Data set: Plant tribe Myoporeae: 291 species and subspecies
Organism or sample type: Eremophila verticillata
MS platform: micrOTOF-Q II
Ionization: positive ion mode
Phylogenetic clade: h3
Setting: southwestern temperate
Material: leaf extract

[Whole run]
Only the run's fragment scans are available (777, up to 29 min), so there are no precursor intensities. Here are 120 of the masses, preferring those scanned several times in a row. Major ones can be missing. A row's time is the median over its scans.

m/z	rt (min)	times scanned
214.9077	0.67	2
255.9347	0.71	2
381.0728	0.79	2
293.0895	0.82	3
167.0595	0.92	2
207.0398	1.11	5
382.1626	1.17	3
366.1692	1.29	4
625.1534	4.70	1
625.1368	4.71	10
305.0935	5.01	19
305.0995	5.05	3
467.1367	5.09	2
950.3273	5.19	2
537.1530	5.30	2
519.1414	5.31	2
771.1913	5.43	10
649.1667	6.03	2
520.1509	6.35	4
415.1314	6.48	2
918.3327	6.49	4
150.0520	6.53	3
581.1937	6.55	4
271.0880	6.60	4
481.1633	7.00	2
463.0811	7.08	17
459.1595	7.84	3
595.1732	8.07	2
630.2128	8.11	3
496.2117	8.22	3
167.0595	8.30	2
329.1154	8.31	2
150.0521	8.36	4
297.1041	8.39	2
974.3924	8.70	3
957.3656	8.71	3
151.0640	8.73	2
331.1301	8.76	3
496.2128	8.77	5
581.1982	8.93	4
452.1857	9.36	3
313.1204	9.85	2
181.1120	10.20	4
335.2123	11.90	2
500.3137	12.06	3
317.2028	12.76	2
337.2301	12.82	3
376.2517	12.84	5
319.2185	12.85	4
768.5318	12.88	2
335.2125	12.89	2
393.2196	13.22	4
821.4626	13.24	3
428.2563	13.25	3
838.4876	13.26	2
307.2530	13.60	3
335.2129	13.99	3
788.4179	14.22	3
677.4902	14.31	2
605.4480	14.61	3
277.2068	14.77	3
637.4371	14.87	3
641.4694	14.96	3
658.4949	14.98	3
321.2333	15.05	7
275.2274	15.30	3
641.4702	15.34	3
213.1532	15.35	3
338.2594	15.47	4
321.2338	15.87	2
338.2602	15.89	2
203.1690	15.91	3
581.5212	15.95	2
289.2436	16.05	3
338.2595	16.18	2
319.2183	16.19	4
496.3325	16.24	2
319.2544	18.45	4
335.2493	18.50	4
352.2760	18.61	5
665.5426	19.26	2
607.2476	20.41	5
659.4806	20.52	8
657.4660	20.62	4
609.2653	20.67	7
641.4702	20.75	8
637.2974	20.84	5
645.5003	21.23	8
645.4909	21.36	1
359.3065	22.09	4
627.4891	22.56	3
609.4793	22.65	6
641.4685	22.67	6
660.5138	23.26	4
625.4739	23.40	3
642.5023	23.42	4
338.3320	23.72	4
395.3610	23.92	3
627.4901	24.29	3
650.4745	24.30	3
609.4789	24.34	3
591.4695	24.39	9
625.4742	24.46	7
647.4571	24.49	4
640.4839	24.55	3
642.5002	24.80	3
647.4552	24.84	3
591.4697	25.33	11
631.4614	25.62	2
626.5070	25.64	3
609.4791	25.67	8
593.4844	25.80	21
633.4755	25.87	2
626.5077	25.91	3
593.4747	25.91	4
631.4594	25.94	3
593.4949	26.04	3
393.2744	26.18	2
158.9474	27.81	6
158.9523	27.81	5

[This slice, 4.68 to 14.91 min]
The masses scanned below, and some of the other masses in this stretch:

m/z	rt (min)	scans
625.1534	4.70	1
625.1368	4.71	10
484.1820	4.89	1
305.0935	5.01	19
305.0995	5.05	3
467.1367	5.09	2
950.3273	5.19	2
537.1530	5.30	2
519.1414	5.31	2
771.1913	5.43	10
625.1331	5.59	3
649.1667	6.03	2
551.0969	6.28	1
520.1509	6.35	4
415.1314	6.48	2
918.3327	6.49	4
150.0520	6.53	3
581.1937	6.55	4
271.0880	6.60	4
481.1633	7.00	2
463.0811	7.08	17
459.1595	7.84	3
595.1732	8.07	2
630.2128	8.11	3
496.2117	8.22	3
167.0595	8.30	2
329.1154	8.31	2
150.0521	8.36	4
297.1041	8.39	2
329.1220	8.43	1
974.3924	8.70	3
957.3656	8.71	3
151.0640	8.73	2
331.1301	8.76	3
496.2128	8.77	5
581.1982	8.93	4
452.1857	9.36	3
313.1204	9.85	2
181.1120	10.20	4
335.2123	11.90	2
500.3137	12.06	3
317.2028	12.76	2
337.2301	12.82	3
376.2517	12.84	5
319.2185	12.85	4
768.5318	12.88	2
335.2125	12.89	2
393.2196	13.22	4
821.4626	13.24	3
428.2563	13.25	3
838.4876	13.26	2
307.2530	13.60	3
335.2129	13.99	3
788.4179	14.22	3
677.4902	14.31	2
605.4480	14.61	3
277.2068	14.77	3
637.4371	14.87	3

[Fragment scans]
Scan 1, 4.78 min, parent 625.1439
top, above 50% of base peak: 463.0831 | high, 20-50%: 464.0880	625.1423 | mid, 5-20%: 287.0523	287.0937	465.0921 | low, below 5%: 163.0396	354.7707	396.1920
Tentatively Luteolin 7-glucuronide-3'-glucoside, O=C(O)C1OC(Oc2cc(O)c3c(=O)cc(-c4ccc(O)c(OC5OC(CO)C(O)C(O)C5O)c4)oc3c2)C(O)C(O)C1O or a related isomer (C27H28O17, [M+H]+). This scan alone may not settle the call. (p = 0.50).
Annotated peaks: m/z 625.1423 precursor | m/z 463.0831 C21H19O12+ | m/z 163.0396 C9H7O3+

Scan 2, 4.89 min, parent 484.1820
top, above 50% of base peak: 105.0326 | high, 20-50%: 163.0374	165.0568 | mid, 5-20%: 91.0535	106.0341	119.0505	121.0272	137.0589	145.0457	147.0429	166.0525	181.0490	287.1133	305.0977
Ion formula probably C22H30NO11+. (p = 0.76).
Annotated peaks: m/z 287.1133 C13H19O7+ | m/z 181.0490 C9H9O4+ | m/z 163.0374 C9H7O3+ | m/z 147.0429 C9H7O2+ | m/z 137.0589 C8H9O2+ | m/z 121.0272 C7H5O2+ | m/z 119.0505 C8H7O+ | m/z 105.0326 C7H5O+ | m/z 91.0535 C7H7+

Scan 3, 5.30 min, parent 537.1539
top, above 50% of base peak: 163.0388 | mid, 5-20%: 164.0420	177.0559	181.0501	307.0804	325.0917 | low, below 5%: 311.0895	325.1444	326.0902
Ion formula probably C25H29O13+. This scan alone may not settle the call. (p = 0.53).
Annotated peaks: m/z 325.0917 C15H17O8+ | m/z 307.0804 C15H15O7+ | m/z 181.0501 C9H9O4+ | m/z 177.0559 C10H9O3+ | m/z 163.0388 C9H7O3+

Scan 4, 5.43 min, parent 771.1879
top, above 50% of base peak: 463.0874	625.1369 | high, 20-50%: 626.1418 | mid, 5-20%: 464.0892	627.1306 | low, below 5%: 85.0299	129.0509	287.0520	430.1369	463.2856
Ion formula probably C33H39O21+. This scan alone may not settle the call. (p = 0.72).
Annotated peaks: m/z 627.1306 C30H27O15+ | m/z 625.1369 C27H29O17+

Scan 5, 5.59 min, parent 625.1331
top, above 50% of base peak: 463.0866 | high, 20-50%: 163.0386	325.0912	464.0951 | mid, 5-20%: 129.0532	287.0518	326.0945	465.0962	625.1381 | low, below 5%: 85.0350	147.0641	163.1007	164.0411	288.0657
Tentatively Luteolin 7-glucuronide-3'-glucoside, O=C(O)C1OC(Oc2cc(O)c3c(=O)cc(-c4ccc(O)c(OC5OC(CO)C(O)C(O)C5O)c4)oc3c2)C(O)C(O)C1O or a related isomer (C27H28O17, [M+H]+). (p = 0.50).
Annotated peaks: m/z 625.1381 precursor | m/z 463.0866 C21H19O12+ | m/z 325.0912 C15H17O8+ | m/z 163.0386 C9H7O3+ | m/z 147.0641 C6H11O4+ | m/z 129.0532 C6H9O3+

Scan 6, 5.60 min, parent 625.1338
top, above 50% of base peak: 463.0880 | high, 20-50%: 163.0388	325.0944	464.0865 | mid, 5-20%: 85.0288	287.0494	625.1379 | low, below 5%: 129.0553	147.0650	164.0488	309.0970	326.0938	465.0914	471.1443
Tentatively Luteolin 7-glucuronide-3'-glucoside, O=C(O)C1OC(Oc2cc(O)c3c(=O)cc(-c4ccc(O)c(OC5OC(CO)C(O)C(O)C5O)c4)oc3c2)C(O)C(O)C1O or a related isomer (C27H28O17, [M+H]+). This scan alone may not settle the call. (p = 0.50).
Annotated peaks: m/z 625.1379 precursor | m/z 463.0880 C21H19O12+ | m/z 325.0944 C15H17O8+ | m/z 163.0388 C9H7O3+ | m/z 129.0553 C6H9O3+ | m/z 85.0288 C4H5O2+

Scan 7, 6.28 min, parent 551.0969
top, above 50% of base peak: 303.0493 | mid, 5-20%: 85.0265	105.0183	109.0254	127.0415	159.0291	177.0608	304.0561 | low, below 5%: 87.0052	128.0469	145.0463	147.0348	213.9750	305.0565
Likely Quercetin 3-O-malonylglucoside, O=C(O)CC(=O)OCC1OC(Oc2c(-c3ccc(O)c(O)c3)oc3cc(O)cc(O)c3c2=O)C(O)C(O)C1O or a close isomer (C24H22O15, [M+H]+). (p = 0.87). Class: Flavonoids.
Annotated peaks: m/z 303.0493 C15H11O7+ | m/z 159.0291 C6H7O5+ | m/z 105.0183 C3H5O4+ | m/z 85.0265 C4H5O2+

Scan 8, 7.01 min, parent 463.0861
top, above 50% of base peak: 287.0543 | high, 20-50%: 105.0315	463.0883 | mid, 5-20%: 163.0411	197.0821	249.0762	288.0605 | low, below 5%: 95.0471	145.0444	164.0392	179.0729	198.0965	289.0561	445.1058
Composition C21H19O12+; not identified further. (p = 0.97). Class: Flavonoids. This scan alone may not settle the call.
Chance of each structure: O=C(O)C1OC(Oc2cc3c(O)cc(O)cc3[o+]c2-c2ccc(O)c(O)c2)C(O)C(O)C1O as [M]+ 9% | O=C(O)C1OC(Oc2cc(O)c3cc(O)c(-c4ccc(O)c(O)c4)[o+]c3c2)C(O)C(O)C1O as [M]+ 5% | Luteolin 7-glucuronide, O=C(O)C1OC(Oc2cc(O)c3c(=O)cc(-c4ccc(O)c(O)c4)oc3c2)C(O)C(O)C1O as [M+H]+ 3% | none of these 83%
Annotated peaks: m/z 463.0883 precursor | m/z 287.0543 C15H11O6+ | m/z 249.0762 C13H13O5+ | m/z 197.0821 C10H13O4+ | m/z 105.0315 C7H5O+

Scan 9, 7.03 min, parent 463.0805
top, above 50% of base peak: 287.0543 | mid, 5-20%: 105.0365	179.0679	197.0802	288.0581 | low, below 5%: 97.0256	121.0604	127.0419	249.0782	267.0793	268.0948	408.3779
Composition C21H19O12+; not identified further. (p = 0.97). Class: Flavonoids. This scan alone may not settle the call.
Chance of each structure: O=C(O)C1OC(Oc2cc3c(O)cc(O)cc3[o+]c2-c2ccc(O)c(O)c2)C(O)C(O)C1O as [M]+ 9% | O=C(O)C1OC(Oc2cc(O)c3cc(O)c(-c4ccc(O)c(O)c4)[o+]c3c2)C(O)C(O)C1O as [M]+ 5% | Luteolin 7-glucuronide, O=C(O)C1OC(Oc2cc(O)c3c(=O)cc(-c4ccc(O)c(O)c4)oc3c2)C(O)C(O)C1O as [M+H]+ 3% | none of these 83%
Annotated peaks: m/z 287.0543 C15H11O6+ | m/z 197.0802 C10H13O4+

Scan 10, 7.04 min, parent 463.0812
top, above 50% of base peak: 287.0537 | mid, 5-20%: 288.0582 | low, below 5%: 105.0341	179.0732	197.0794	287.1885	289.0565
Composition C21H19O12+; not identified further. (p = 0.97). Class: Flavonoids. This scan alone may not settle the call.
Chance of each structure: O=C(O)C1OC(Oc2cc3c(O)cc(O)cc3[o+]c2-c2ccc(O)c(O)c2)C(O)C(O)C1O as [M]+ 9% | O=C(O)C1OC(Oc2cc(O)c3cc(O)c(-c4ccc(O)c(O)c4)[o+]c3c2)C(O)C(O)C1O as [M]+ 5% | Luteolin 7-glucuronide, O=C(O)C1OC(Oc2cc(O)c3c(=O)cc(-c4ccc(O)c(O)c4)oc3c2)C(O)C(O)C1O as [M+H]+ 3% | none of these 83%
Annotated peaks: m/z 287.0537 C15H11O6+ | m/z 197.0794 C10H13O4+ | m/z 105.0341 C7H5O+

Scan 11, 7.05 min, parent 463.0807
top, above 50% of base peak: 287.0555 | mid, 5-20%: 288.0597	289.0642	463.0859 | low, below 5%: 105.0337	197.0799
Composition C21H19O12+; not identified further. (p = 0.97). Class: Flavonoids. This scan alone may not settle the call.
Chance of each structure: O=C(O)C1OC(Oc2cc3c(O)cc(O)cc3[o+]c2-c2ccc(O)c(O)c2)C(O)C(O)C1O as [M]+ 9% | O=C(O)C1OC(Oc2cc(O)c3cc(O)c(-c4ccc(O)c(O)c4)[o+]c3c2)C(O)C(O)C1O as [M]+ 5% | Luteolin 7-glucuronide, O=C(O)C1OC(Oc2cc(O)c3c(=O)cc(-c4ccc(O)c(O)c4)oc3c2)C(O)C(O)C1O as [M+H]+ 3% | none of these 83%
Annotated peaks: m/z 463.0859 precursor | m/z 287.0555 C15H11O6+ | m/z 105.0337 C7H5O+

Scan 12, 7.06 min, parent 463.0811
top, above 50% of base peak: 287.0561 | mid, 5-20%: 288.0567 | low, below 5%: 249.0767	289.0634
Composition C21H19O12+; not identified further. (p = 0.95). Class: Flavonoids. This scan alone may not settle the call.
Chance of each structure: O=C(O)C1OC(Oc2cc3c(O)cc(O)cc3[o+]c2-c2ccc(O)c(O)c2)C(O)C(O)C1O as [M]+ 9% | O=C(O)C1OC(Oc2cc(O)c3cc(O)c(-c4ccc(O)c(O)c4)[o+]c3c2)C(O)C(O)C1O as [M]+ 5% | Luteolin 7-glucuronide, O=C(O)C1OC(Oc2cc(O)c3c(=O)cc(-c4ccc(O)c(O)c4)oc3c2)C(O)C(O)C1O as [M+H]+ 3% | none of these 83%
Annotated peaks: m/z 287.0561 C15H11O6+

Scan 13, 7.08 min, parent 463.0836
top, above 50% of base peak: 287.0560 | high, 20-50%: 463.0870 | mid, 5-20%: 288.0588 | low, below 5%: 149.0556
Composition C21H19O12+; not identified further. (p = 0.97). Class: Flavonoids. This scan alone may not settle the call.
Chance of each structure: O=C(O)C1OC(Oc2cc3c(O)cc(O)cc3[o+]c2-c2ccc(O)c(O)c2)C(O)C(O)C1O as [M]+ 9% | O=C(O)C1OC(Oc2cc(O)c3cc(O)c(-c4ccc(O)c(O)c4)[o+]c3c2)C(O)C(O)C1O as [M]+ 5% | Luteolin 7-glucuronide, O=C(O)C1OC(Oc2cc(O)c3c(=O)cc(-c4ccc(O)c(O)c4)oc3c2)C(O)C(O)C1O as [M+H]+ 3% | none of these 83%
Annotated peaks: m/z 463.0870 precursor | m/z 287.0560 C15H11O6+

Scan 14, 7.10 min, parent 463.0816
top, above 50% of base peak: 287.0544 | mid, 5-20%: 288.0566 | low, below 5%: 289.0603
Composition C21H19O12+; not identified further. (p = 0.96). Class: Flavonoids. This scan alone may not settle the call.
Chance of each structure: O=C(O)C1OC(Oc2cc3c(O)cc(O)cc3[o+]c2-c2ccc(O)c(O)c2)C(O)C(O)C1O as [M]+ 9% | O=C(O)C1OC(Oc2cc(O)c3cc(O)c(-c4ccc(O)c(O)c4)[o+]c3c2)C(O)C(O)C1O as [M]+ 5% | Luteolin 7-glucuronide, O=C(O)C1OC(Oc2cc(O)c3c(=O)cc(-c4ccc(O)c(O)c4)oc3c2)C(O)C(O)C1O as [M+H]+ 3% | none of these 83%
Annotated peaks: m/z 287.0544 C15H11O6+

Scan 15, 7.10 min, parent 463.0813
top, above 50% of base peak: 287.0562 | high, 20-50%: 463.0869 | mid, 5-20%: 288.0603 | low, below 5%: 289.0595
Composition C21H19O12+; not identified further. (p = 0.95). Class: Flavonoids. This scan alone may not settle the call.
Chance of each structure: O=C(O)C1OC(Oc2cc3c(O)cc(O)cc3[o+]c2-c2ccc(O)c(O)c2)C(O)C(O)C1O as [M]+ 9% | O=C(O)C1OC(Oc2cc(O)c3cc(O)c(-c4ccc(O)c(O)c4)[o+]c3c2)C(O)C(O)C1O as [M]+ 5% | Luteolin 7-glucuronide, O=C(O)C1OC(Oc2cc(O)c3c(=O)cc(-c4ccc(O)c(O)c4)oc3c2)C(O)C(O)C1O as [M+H]+ 3% | none of these 83%
Annotated peaks: m/z 463.0869 precursor | m/z 287.0562 C15H11O6+

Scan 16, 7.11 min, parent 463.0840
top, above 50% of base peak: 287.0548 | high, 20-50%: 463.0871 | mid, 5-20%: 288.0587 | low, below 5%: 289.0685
Composition C21H19O12+; not identified further. (p = 0.97). Class: Flavonoids. This scan alone may not settle the call.
Chance of each structure: O=C(O)C1OC(Oc2cc3c(O)cc(O)cc3[o+]c2-c2ccc(O)c(O)c2)C(O)C(O)C1O as [M]+ 9% | O=C(O)C1OC(Oc2cc(O)c3cc(O)c(-c4ccc(O)c(O)c4)[o+]c3c2)C(O)C(O)C1O as [M]+ 5% | Luteolin 7-glucuronide, O=C(O)C1OC(Oc2cc(O)c3c(=O)cc(-c4ccc(O)c(O)c4)oc3c2)C(O)C(O)C1O as [M+H]+ 3% | none of these 83%
Annotated peaks: m/z 463.0871 precursor | m/z 287.0548 C15H11O6+

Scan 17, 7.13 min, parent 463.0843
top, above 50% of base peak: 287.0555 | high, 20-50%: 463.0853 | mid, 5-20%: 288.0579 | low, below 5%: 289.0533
Composition C21H19O12+; not identified further. (p = 0.97). Class: Flavonoids. This scan alone may not settle the call.
Chance of each structure: O=C(O)C1OC(Oc2cc3c(O)cc(O)cc3[o+]c2-c2ccc(O)c(O)c2)C(O)C(O)C1O as [M]+ 9% | O=C(O)C1OC(Oc2cc(O)c3cc(O)c(-c4ccc(O)c(O)c4)[o+]c3c2)C(O)C(O)C1O as [M]+ 5% | Luteolin 7-glucuronide, O=C(O)C1OC(Oc2cc(O)c3c(=O)cc(-c4ccc(O)c(O)c4)oc3c2)C(O)C(O)C1O as [M+H]+ 3% | none of these 83%
Annotated peaks: m/z 463.0853 precursor | m/z 287.0555 C15H11O6+

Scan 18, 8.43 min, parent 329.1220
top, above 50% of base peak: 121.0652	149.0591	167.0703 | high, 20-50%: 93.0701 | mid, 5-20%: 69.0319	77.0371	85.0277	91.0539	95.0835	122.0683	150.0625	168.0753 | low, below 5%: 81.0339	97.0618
Ion C15H21O8+, likely [M+H]+ of C15H20O8; structure open. (p = 0.72). Class: Prenol lipids.
Annotated peaks: m/z 167.0703 C9H11O3+ | m/z 149.0591 C9H9O2+ | m/z 121.0652 C8H9O+ | m/z 93.0701 C7H9+ | m/z 91.0539 C7H7+ | m/z 85.0277 C4H5O2+ | m/z 77.0371 C6H5+ | m/z 69.0319 C4H5O+

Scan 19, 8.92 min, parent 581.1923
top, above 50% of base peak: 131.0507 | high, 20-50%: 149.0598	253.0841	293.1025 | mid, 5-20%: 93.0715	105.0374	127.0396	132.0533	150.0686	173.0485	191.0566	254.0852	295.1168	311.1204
Ion formula probably C27H33O14+. (p = 0.76).
Annotated peaks: m/z 295.1168 C15H19O6+ | m/z 293.1025 C15H17O6+ | m/z 253.0841 C16H13O3+ | m/z 191.0566 C7H11O6+ | m/z 149.0598 C9H9O2+ | m/z 131.0507 C9H7O+ | m/z 127.0396 C6H7O3+ | m/z 93.0715 C7H9+

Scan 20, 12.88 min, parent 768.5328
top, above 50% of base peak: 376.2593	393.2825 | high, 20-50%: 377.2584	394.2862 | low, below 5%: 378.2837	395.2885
Ion formula probably C42H70N7O6+. Another ion of the same compound would help confirm this. (p = 0.57)

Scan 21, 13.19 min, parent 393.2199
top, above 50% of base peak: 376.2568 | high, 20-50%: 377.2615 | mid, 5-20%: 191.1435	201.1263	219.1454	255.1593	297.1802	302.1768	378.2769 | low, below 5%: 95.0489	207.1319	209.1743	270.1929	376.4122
Ion formula probably C29H29O+. Possibly formed in the source. Much of the strong signal is not assigned to this ion.

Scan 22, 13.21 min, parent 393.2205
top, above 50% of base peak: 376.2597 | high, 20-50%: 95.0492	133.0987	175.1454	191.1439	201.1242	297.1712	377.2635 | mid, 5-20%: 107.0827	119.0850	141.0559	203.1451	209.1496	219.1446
Ion formula probably C29H29O+. Possibly formed in the source. Much of the strong signal is not assigned to this ion.

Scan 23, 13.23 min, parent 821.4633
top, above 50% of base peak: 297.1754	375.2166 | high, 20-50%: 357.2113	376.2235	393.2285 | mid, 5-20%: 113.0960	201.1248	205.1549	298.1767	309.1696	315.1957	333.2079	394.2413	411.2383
Ion formula probably C44H69O14+. (p = 0.84).
Annotated peaks: m/z 411.2383 C22H35O7+ | m/z 393.2285 C22H33O6+ | m/z 375.2166 C22H31O5+ | m/z 357.2113 C15H33O9+ | m/z 333.2079 C20H29O4+ | m/z 315.1957 C20H27O3+ | m/z 309.1696 C17H25O5+ | m/z 201.1248 C14H17O+ | m/z 113.0960 C7H13O+

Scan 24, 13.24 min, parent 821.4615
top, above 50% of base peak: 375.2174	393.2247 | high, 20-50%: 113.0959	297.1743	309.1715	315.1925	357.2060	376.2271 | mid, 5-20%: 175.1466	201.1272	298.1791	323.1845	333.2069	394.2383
Ion formula probably C44H69O14+. (p = 0.84).
Annotated peaks: m/z 375.2174 C22H31O5+ | m/z 357.2060 C22H29O4+ | m/z 333.2069 C20H29O4+ | m/z 323.1845 C18H27O5+ | m/z 315.1925 C20H27O3+ | m/z 309.1715 C17H25O5+ | m/z 201.1272 C14H17O+ | m/z 175.1466 C13H19+ | m/z 113.0959 C7H13O+

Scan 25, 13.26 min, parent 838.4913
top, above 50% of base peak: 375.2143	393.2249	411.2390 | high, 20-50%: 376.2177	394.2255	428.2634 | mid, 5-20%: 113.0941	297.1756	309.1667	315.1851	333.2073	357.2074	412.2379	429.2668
Ion formula probably C44H72NO14+. Another ion of the same compound would help confirm this. (p = 0.78).
Annotated peaks: m/z 428.2634 C22H38NO7+ | m/z 411.2390 C22H35O7+ | m/z 333.2073 C20H29O4+ | m/z 113.0941 C7H13O+

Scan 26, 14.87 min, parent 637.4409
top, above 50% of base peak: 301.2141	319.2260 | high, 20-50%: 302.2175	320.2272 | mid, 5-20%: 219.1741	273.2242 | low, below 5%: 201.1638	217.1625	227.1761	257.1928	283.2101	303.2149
Ion formula probably C40H61O6+. (p = 0.87).
Annotated peaks: m/z 319.2260 C20H31O3+ | m/z 301.2141 C20H29O2+ | m/z 273.2242 C19H29O+ | m/z 219.1741 C15H23O+

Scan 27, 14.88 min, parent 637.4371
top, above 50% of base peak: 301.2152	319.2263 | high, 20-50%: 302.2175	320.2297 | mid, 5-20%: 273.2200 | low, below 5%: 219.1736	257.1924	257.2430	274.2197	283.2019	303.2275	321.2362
Ion formula probably C40H61O6+. This scan alone may not settle the call. (p = 0.85).
Annotated peaks: m/z 319.2263 C20H31O3+ | m/z 301.2152 C20H29O2+ | m/z 273.2200 C19H29O+ | m/z 219.1736 C15H23O+

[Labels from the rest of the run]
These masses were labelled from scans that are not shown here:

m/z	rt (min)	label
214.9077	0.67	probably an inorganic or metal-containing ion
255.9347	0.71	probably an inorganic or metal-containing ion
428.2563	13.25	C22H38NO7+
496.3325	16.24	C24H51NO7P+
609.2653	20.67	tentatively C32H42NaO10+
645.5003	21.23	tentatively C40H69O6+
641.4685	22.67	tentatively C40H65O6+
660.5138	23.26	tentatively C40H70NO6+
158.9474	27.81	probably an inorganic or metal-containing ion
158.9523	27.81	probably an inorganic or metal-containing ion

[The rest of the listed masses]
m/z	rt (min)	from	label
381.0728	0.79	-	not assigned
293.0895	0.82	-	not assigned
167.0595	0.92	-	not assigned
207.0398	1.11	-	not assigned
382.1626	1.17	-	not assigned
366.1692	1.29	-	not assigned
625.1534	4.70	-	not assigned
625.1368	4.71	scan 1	tentatively Luteolin 7-glucuronide-3'-glucoside or an isomer, C27H28O17 [M+H]+
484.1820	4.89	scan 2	tentatively C22H30NO11+
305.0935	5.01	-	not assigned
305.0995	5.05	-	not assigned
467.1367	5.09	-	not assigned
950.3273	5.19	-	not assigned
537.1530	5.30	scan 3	tentatively C25H29O13+
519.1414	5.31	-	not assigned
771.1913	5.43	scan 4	tentatively C33H39O21+
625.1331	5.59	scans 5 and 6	tentatively Luteolin 7-glucuronide-3'-glucoside or an isomer, C27H28O17 [M+H]+
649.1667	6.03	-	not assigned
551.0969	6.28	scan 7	likely Quercetin 3-O-malonylglucoside or an isomer, C24H22O15 [M+H]+
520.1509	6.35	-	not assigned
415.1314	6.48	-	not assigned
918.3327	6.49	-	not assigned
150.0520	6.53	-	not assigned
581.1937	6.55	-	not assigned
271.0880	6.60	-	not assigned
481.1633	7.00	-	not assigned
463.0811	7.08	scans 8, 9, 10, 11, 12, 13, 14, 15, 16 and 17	probably C21H19O12+
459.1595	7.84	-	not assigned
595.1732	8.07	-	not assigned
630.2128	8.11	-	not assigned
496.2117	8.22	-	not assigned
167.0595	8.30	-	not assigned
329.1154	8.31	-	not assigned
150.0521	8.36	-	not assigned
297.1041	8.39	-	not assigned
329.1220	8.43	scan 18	probably C15H20O8 [M+H]+
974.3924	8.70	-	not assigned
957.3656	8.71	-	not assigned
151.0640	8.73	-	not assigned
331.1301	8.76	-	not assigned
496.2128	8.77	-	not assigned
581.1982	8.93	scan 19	tentatively C27H33O14+
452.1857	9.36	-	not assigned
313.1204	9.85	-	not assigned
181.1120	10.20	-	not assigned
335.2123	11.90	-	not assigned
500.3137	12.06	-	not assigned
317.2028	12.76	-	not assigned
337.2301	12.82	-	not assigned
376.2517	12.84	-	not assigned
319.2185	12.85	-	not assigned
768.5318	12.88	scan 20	tentatively C42H70N7O6+
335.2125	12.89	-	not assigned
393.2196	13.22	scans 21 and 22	tentatively C29H29O+ (the spectrum may be mixed)
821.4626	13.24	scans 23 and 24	tentatively C44H69O14+
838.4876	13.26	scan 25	tentatively C44H72NO14+
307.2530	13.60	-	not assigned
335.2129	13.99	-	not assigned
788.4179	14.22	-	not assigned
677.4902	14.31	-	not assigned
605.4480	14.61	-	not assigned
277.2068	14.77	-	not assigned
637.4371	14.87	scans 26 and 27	tentatively C40H61O6+
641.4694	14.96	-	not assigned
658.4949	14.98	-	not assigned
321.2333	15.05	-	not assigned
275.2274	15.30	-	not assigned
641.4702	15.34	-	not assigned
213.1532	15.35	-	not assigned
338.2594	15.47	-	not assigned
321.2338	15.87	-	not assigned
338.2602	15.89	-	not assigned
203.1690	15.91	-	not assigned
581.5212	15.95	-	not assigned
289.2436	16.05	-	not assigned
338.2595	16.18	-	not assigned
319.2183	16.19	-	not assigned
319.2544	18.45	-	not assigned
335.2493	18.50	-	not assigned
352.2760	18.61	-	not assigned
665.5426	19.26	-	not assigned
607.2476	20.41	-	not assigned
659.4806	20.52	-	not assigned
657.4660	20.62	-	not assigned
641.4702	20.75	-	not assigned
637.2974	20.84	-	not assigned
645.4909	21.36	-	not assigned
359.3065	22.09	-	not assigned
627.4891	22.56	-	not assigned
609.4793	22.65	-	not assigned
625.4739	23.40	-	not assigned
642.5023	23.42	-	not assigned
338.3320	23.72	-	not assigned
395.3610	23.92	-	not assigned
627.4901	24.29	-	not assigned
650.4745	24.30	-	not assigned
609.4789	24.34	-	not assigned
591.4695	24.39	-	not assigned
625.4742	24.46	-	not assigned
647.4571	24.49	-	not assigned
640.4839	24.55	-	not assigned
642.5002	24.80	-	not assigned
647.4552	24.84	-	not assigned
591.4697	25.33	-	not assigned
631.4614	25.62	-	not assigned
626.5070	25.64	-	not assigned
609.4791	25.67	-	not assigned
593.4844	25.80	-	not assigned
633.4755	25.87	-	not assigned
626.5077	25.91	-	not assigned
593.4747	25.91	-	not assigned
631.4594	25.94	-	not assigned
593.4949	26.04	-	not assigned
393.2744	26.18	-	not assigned